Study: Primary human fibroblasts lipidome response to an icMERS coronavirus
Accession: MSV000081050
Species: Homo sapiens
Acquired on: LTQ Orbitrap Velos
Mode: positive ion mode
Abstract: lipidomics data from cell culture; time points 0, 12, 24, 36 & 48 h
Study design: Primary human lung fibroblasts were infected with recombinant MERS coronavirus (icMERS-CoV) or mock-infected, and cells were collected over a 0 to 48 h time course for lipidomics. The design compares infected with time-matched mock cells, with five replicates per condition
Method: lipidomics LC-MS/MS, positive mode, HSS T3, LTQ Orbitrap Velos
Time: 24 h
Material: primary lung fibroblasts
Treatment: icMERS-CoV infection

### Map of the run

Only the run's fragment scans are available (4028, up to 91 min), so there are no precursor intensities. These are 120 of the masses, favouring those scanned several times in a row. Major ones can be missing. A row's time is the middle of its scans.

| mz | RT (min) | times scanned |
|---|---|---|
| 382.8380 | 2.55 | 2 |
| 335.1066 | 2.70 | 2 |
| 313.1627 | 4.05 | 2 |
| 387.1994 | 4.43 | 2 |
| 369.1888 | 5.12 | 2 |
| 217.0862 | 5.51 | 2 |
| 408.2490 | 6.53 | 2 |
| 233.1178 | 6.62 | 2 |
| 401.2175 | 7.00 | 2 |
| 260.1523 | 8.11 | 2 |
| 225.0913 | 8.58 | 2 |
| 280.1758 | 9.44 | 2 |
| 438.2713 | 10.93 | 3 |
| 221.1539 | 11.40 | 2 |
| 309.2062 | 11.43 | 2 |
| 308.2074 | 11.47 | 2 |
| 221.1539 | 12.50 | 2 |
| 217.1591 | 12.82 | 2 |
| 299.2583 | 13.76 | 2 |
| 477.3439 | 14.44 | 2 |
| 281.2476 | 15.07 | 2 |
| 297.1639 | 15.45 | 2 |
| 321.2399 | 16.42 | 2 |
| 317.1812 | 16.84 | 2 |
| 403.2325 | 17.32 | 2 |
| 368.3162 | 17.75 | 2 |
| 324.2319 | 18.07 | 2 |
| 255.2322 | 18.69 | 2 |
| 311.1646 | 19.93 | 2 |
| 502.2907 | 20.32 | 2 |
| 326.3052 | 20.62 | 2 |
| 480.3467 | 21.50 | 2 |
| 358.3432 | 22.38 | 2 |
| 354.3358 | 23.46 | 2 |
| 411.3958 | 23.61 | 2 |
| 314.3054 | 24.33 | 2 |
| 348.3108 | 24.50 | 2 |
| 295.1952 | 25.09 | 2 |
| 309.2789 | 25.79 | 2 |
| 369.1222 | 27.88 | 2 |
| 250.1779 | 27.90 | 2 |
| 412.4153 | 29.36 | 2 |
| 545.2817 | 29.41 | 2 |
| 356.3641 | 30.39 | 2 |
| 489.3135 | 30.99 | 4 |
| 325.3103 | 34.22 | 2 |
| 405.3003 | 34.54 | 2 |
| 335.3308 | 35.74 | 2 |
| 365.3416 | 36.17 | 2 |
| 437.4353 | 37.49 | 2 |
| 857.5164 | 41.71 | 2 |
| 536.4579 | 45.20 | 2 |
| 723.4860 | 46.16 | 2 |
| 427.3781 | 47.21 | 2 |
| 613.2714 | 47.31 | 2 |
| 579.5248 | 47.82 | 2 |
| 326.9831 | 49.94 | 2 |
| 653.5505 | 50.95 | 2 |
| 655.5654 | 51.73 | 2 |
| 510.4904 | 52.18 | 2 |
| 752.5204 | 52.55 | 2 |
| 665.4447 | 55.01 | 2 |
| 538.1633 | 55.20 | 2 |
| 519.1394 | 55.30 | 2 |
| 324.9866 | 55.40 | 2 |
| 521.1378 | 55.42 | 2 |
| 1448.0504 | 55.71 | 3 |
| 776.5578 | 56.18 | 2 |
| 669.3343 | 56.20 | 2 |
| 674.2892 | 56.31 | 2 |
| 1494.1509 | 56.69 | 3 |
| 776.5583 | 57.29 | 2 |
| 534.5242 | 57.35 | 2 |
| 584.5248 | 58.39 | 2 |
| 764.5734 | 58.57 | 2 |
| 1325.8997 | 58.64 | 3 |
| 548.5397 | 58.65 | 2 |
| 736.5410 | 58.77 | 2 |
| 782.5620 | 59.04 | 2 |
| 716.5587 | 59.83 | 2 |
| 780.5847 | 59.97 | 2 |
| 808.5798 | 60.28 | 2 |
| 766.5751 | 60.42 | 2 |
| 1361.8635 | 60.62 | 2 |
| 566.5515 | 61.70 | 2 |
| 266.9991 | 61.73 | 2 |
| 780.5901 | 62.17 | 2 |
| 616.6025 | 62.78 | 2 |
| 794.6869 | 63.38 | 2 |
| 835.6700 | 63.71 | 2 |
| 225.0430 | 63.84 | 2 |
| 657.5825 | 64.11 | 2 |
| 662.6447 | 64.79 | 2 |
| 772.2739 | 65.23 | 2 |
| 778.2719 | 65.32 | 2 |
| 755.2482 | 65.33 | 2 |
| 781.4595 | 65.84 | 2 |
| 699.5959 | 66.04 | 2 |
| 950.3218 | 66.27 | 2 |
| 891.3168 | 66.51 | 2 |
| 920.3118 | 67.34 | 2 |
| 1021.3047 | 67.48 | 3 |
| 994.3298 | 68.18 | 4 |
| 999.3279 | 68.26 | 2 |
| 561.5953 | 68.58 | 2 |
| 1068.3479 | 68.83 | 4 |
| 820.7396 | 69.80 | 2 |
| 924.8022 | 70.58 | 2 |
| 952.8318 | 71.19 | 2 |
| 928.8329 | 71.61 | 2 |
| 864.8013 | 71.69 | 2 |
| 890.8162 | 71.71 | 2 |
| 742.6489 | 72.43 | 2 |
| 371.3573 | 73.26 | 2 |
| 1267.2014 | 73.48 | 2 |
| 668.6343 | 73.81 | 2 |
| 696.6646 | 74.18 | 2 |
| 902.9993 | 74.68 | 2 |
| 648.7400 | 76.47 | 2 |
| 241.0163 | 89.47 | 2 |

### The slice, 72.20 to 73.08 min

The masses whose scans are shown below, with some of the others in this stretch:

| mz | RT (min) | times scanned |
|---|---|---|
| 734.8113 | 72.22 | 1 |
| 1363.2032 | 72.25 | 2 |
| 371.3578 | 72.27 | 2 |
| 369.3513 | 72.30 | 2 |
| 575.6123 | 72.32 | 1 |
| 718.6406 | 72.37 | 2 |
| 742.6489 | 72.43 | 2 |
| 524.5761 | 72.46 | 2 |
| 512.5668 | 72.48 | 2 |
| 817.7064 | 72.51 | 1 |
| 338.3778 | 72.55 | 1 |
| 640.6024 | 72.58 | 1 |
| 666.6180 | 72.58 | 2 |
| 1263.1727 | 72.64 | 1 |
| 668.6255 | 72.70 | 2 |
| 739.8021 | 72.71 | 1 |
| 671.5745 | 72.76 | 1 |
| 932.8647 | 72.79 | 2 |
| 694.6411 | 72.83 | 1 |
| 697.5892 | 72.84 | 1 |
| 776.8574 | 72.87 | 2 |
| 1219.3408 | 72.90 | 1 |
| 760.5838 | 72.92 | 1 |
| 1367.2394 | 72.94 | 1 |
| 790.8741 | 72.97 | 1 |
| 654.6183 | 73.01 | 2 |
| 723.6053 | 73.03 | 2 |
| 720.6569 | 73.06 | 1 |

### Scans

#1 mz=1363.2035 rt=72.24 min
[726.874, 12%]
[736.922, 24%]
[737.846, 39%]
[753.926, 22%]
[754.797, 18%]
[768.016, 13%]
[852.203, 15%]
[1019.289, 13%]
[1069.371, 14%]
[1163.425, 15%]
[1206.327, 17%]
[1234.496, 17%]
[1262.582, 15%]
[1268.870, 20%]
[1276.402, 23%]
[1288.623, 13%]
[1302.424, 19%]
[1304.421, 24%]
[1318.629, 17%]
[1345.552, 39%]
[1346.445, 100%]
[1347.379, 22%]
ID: Best ion formula, uncertain: C94H156NO4+. Another ion of the same compound would help confirm this. Some main peaks are unassigned, so the spectrum may be mixed.

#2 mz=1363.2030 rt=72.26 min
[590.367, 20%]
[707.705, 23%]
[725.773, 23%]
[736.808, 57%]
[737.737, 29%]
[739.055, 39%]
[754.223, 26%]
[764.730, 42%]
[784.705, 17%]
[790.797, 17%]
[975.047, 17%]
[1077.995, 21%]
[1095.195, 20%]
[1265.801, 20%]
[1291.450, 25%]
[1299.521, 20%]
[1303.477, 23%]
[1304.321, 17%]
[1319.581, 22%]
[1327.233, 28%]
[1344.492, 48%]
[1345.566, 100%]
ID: Best ion formula, uncertain: C94H156NO4+. Another ion of the same compound would help confirm this. Some main peaks are unassigned, so the spectrum may be mixed.

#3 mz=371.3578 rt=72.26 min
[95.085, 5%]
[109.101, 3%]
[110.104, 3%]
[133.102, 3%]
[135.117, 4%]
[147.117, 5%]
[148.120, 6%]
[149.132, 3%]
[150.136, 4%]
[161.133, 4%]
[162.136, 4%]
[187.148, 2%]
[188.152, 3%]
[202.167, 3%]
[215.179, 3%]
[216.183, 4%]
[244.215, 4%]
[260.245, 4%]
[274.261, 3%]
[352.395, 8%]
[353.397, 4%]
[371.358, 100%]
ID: Best ion formula, uncertain: C27H45+. What was isolated is the M+2 isotope of that ion.

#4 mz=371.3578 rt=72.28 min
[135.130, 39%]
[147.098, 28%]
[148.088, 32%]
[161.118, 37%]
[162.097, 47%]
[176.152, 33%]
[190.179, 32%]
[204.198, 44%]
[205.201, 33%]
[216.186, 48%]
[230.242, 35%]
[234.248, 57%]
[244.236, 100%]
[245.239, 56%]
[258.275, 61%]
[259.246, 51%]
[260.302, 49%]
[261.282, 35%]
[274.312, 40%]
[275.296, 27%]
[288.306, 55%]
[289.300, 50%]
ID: Best ion formula, uncertain: C27H45+. What was isolated is the M+2 isotope of that ion.

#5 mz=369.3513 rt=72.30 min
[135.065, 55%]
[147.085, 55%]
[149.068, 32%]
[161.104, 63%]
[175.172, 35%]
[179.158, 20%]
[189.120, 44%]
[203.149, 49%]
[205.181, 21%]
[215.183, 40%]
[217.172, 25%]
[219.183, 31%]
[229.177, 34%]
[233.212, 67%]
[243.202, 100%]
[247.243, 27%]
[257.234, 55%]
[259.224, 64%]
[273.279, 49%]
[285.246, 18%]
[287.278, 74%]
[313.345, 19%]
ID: Ion formula C27H45+; adduct and structure open. This scan alone may not settle the call. Some main peaks are unassigned, so the spectrum may be mixed.

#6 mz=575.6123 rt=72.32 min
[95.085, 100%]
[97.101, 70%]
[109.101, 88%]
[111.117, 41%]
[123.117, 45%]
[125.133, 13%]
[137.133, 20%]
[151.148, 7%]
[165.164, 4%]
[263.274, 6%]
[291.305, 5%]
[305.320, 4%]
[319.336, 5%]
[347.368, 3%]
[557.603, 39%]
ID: Ion C40H79O+, likely [M+H]+ of C40H78O; structure open. Estimated probability 0.86.
Structure candidates for C40H78O [M+H]+, most likely first:
- 4% C=C(CCCC(C)CCCC(C)CCCC(C)C)C(CO)CC=C(C)CCCC(C)CCCC(C)CCCC(C)C
- 4% CC(=CCC(O)C=C(C)CCCC(C)CCCC(C)CCCC(C)C)CCCC(C)CCCC(C)CCCC(C)C
- 3% CCCCCCCCC=CCCCCCCCCCCCCCCCCCCCCCCCCCCCCC(C)=O (in silico)
- 89% other
Annotated peaks:
- 95.085 C7H11+
- 97.101 C7H13+
- 109.101 C8H13+
- 111.117 C8H15+
- 123.117 C9H15+
- 125.133 C9H17+
- 137.133 C10H17+
- 151.148 C11H19+
- 165.164 C12H21+
- 263.274 C19H35+
- 291.305 C21H39+
- 319.336 C23H43+
- 557.603 C40H77+ (loss of H2O)

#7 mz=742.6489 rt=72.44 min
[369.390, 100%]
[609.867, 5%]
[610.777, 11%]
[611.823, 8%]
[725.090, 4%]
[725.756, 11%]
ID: Best ion formula, uncertain: C51H84NO2+. This scan alone may not settle the call. Some main peaks are unassigned, so the spectrum may be mixed.

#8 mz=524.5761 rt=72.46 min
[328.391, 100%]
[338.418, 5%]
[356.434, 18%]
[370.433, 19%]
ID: Ion formula C35H74NO+; adduct and structure open. This scan alone may not settle the call.

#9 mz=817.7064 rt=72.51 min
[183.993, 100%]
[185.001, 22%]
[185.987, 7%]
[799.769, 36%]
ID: Best ion formula, uncertain: C47H96N2O6P+. What was isolated is the M+2 isotope of that ion.

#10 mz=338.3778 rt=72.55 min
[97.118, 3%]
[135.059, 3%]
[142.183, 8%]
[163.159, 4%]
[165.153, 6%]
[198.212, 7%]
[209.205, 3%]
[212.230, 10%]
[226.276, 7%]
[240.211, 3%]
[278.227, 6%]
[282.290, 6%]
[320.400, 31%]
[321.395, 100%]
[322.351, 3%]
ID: Best ion formula, uncertain: C23H48N+. This scan alone may not settle the call. Some main peaks are unassigned, so the spectrum may be mixed.

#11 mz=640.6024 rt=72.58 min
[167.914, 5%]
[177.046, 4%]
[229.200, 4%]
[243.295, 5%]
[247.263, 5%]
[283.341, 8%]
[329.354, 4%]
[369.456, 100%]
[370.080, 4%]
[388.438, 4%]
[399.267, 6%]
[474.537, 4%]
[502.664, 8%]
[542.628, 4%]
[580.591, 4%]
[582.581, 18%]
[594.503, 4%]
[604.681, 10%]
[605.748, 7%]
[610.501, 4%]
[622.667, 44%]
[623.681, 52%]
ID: Best ion formula, uncertain: C43H78NO2+. This scan alone may not settle the call.

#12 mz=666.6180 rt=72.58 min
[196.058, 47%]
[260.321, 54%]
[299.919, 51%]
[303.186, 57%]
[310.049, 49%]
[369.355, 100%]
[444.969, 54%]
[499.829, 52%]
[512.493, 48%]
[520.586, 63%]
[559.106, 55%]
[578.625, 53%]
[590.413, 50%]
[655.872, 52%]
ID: Best ion formula, uncertain: C45H80NO2+.

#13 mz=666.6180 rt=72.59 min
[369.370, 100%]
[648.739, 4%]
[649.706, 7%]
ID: Ion formula C45H80NO2+; adduct and structure open. This scan alone may not settle the call.

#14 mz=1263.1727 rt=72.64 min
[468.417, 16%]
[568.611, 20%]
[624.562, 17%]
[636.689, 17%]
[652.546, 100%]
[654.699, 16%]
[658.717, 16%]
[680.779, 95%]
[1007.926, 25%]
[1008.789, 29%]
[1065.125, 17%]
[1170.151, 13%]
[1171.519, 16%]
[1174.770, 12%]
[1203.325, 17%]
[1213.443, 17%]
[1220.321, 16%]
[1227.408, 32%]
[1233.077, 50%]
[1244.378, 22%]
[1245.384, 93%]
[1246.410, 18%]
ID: Best ion formula, uncertain: C86H152NO4+. Another ion of the same compound would help confirm this.

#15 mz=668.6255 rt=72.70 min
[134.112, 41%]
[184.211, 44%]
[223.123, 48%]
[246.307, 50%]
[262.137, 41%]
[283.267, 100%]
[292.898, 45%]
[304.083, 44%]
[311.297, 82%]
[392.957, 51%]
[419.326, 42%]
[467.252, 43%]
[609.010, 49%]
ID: Best ion formula, uncertain: C45H80NO2+. What was isolated is the M+2 isotope of that ion.

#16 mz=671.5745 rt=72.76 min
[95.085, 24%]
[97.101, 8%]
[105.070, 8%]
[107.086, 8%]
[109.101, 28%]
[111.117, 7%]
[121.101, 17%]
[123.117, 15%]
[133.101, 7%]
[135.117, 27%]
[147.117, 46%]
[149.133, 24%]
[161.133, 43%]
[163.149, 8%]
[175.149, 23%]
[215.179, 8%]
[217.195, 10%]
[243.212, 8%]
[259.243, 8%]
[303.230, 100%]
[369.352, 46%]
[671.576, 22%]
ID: A weak lead: CE 18:2, C45H76O2, [M+Na]+. Estimated probability 0.54.
Annotated peaks:
- 95.085 C7H11+
- 97.101 C7H13+
- 105.070 C8H9+
- 107.086 C8H11+
- 109.101 C8H13+
- 111.117 C8H15+
- 121.101 C9H13+
- 123.117 C9H15+
- 133.101 C10H13+
- 135.117 C10H15+
- 147.117 C11H15+
- 149.133 C11H17+
- 161.133 C12H17+
- 163.149 C12H19+
- 175.149 C13H19+
- 215.179 C16H23+
- 217.195 C16H25+
- 243.212 C18H27+
- 259.243 C19H31+
- 303.230 C18H32NaO2+
- 369.352 C27H45+
- 671.576 C45H76NaO2+ (precursor)

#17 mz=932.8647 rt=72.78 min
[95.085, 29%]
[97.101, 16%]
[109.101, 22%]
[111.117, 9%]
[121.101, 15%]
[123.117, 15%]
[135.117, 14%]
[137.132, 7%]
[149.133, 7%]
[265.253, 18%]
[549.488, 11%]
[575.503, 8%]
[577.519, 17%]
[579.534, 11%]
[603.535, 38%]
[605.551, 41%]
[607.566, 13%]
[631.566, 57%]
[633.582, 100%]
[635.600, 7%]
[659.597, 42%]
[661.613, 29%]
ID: [M+NH4]+ of TG 56:2, C59H110O6 (rule-based lipid annotation).
Annotated peaks:
- 95.085 C7H11+
- 97.101 C7H13+
- 109.101 C8H13+
- 111.117 C8H15+
- 121.101 C9H13+
- 123.117 C9H15+
- 135.117 C10H15+
- 137.132 C10H17+
- 149.133 C11H17+
- 265.253 C18H33O+
- 549.488 C35H65O4+
- 575.503 C37H67O4+
- 577.519 C37H69O4+
- 579.534 C37H71O4+
- 603.535 C39H71O4+
- 605.551 C39H73O4+
- 607.566 C39H75O4+
- 631.566 C41H75O4+
- 633.582 C41H77O4+
- 635.600 C41H79O4+
- 659.597 C43H79O4+
- 661.613 C43H81O4+

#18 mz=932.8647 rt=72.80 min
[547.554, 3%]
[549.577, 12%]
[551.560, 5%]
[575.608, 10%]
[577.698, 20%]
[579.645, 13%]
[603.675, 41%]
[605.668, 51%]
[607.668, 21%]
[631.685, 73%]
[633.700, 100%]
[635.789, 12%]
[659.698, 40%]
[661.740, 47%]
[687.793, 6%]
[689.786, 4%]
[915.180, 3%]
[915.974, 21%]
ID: Best ion formula, uncertain: C59H114NO6+.

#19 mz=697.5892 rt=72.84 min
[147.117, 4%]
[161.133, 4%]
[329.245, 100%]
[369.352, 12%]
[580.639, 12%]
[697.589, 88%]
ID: Ion C47H78NaO2+, likely [M+Na]+ of C47H78O2; structure open. Estimated probability 0.95. Likely class: Steroids and steroid derivatives.
Annotated peaks:
- 147.117 C11H15+
- 161.133 C12H17+
- 329.245 C20H34NaO2+
- 369.352 C27H45+
- 697.589 C47H78NaO2+ (precursor)

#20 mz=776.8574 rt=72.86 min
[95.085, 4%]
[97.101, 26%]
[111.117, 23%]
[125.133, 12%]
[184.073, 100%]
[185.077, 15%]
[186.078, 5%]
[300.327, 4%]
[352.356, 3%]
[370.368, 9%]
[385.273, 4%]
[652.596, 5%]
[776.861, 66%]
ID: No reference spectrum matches. No formula scored well. By mass alone: 125.133 C9H17+, 111.117 C8H15+, 97.101 C7H13+.

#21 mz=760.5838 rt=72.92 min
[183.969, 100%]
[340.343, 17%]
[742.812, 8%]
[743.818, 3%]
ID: Best ion formula, uncertain: C42H83NO8P+. This scan alone may not settle the call. Some main peaks are unassigned, so the spectrum may be mixed.

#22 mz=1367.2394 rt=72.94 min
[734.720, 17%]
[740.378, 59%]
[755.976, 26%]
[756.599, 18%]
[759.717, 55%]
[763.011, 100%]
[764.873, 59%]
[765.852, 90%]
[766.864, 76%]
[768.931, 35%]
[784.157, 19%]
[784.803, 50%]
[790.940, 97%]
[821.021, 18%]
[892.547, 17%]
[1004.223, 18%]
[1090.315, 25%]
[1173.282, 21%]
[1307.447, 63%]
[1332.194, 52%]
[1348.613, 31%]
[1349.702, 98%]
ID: Best ion formula, uncertain: C94H160NO4+. Another ion of the same compound would help confirm this. Some main peaks are unassigned, so the spectrum may be mixed.

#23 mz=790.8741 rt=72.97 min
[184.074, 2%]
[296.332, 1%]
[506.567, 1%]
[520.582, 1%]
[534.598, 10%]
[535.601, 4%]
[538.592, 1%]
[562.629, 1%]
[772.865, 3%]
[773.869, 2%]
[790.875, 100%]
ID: [M+H]+ of C54H111NO; a weak lead is N,N-dioctadecyloctadecan-1-amine oxide, CCCCCCCCCCCCCCCCCC[N+]([O-])(CCCCCCCCCCCCCCCCCC)CCCCCCCCCCCCCCCCCC or something close to it. Estimated probability 0.60.
Annotated peaks:
- 296.332 C20H42N+
- 506.567 C35H72N+
- 520.582 C36H74N+
- 534.598 C37H76N+
- 538.592 C36H76NO+
- 562.629 C39H80N+
- 772.865 C54H110N+ (loss of H2O)
- 790.875 C54H112NO+ (precursor)

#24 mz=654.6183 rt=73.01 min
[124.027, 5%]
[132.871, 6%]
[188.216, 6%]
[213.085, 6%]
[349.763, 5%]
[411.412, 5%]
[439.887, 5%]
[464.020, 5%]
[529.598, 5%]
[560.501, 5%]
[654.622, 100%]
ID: Best ion formula, uncertain: C44H80NO2+. This scan alone may not settle the call.

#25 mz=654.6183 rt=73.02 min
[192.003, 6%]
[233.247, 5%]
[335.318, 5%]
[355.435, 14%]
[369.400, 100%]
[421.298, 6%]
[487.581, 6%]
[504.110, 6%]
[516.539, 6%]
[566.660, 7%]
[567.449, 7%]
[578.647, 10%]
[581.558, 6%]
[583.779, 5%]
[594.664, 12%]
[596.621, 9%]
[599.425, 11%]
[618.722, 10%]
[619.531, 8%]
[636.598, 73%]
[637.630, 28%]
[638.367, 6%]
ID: Best ion formula, uncertain: C44H80NO2+. This scan alone may not settle the call.

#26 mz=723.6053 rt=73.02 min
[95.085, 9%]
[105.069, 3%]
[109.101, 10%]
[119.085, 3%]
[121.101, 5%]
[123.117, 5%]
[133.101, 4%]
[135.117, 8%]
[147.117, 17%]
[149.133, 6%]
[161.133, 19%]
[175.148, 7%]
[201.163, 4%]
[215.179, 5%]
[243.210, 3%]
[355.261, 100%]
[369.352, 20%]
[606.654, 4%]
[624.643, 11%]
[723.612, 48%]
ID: A weak lead: CE 22:4, C49H80O2, [M+Na]+. Estimated probability 0.68.
Annotated peaks:
- 95.085 C7H11+
- 109.101 C8H13+
- 121.101 C9H13+
- 123.117 C9H15+
- 135.117 C10H15+
- 147.117 C11H15+
- 149.133 C11H17+
- 161.133 C12H17+
- 175.148 C13H19+
- 201.163 C15H21+
- 215.179 C16H23+
- 355.261 C22H36NaO2+
- 369.352 C27H45+
- 723.612 C49H80NaO2+ (precursor)

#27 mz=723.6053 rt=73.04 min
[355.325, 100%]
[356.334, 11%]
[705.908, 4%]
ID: Best ion formula, uncertain: C49H80NaO2+. This scan alone may not settle the call. Some main peaks are unassigned, so the spectrum may be mixed.

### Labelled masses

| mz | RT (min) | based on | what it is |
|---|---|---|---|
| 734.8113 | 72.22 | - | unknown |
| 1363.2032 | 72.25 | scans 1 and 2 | tentatively C94H156NO4+ (the spectrum may be mixed) |
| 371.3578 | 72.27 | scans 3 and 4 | perhaps an isotope peak of C27H45+ |
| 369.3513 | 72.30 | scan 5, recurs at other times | probably C27H45+ (the spectrum may be mixed) (perhaps background, or a peak's tail) |
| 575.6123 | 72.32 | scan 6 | probably C40H78O [M+H]+ |
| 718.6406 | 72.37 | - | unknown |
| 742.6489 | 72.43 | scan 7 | tentatively C51H84NO2+ (the spectrum may be mixed) |
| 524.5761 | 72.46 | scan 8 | probably C35H74NO+ |
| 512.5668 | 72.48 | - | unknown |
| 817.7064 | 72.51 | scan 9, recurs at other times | perhaps an isotope peak of C47H96N2O6P+ (perhaps background, or a peak's tail) |
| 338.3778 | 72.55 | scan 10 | tentatively C23H48N+ (the spectrum may be mixed) |
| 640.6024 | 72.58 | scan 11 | tentatively C43H78NO2+ |
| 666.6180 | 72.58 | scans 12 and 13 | tentatively C45H80NO2+ |
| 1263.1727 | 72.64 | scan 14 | tentatively C86H152NO4+ |
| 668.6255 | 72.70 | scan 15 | perhaps an isotope peak of C45H80NO2+ |
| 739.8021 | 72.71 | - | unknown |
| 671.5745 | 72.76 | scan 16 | tentatively CE 18:2, C45H76O2 [M+Na]+ |
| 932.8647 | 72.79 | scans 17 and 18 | TG 56:2, C59H110O6 [M+NH4]+ |
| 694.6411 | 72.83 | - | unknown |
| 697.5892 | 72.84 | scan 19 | probably C47H78O2 [M+Na]+ |
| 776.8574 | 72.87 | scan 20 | unknown |
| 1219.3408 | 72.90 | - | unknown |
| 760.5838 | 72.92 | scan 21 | tentatively C42H83NO8P+ (the spectrum may be mixed) |
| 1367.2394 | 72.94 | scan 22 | tentatively C94H160NO4+ (the spectrum may be mixed) |
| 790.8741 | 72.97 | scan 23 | tentatively N,N-dioctadecyloctadecan-1-amine oxide or an isomer, C54H111NO [M+H]+, usually a lab contaminant |
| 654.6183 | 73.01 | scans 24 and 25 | tentatively C44H80NO2+ |
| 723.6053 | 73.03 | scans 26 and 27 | tentatively CE 22:4, C49H80O2 [M+Na]+ |
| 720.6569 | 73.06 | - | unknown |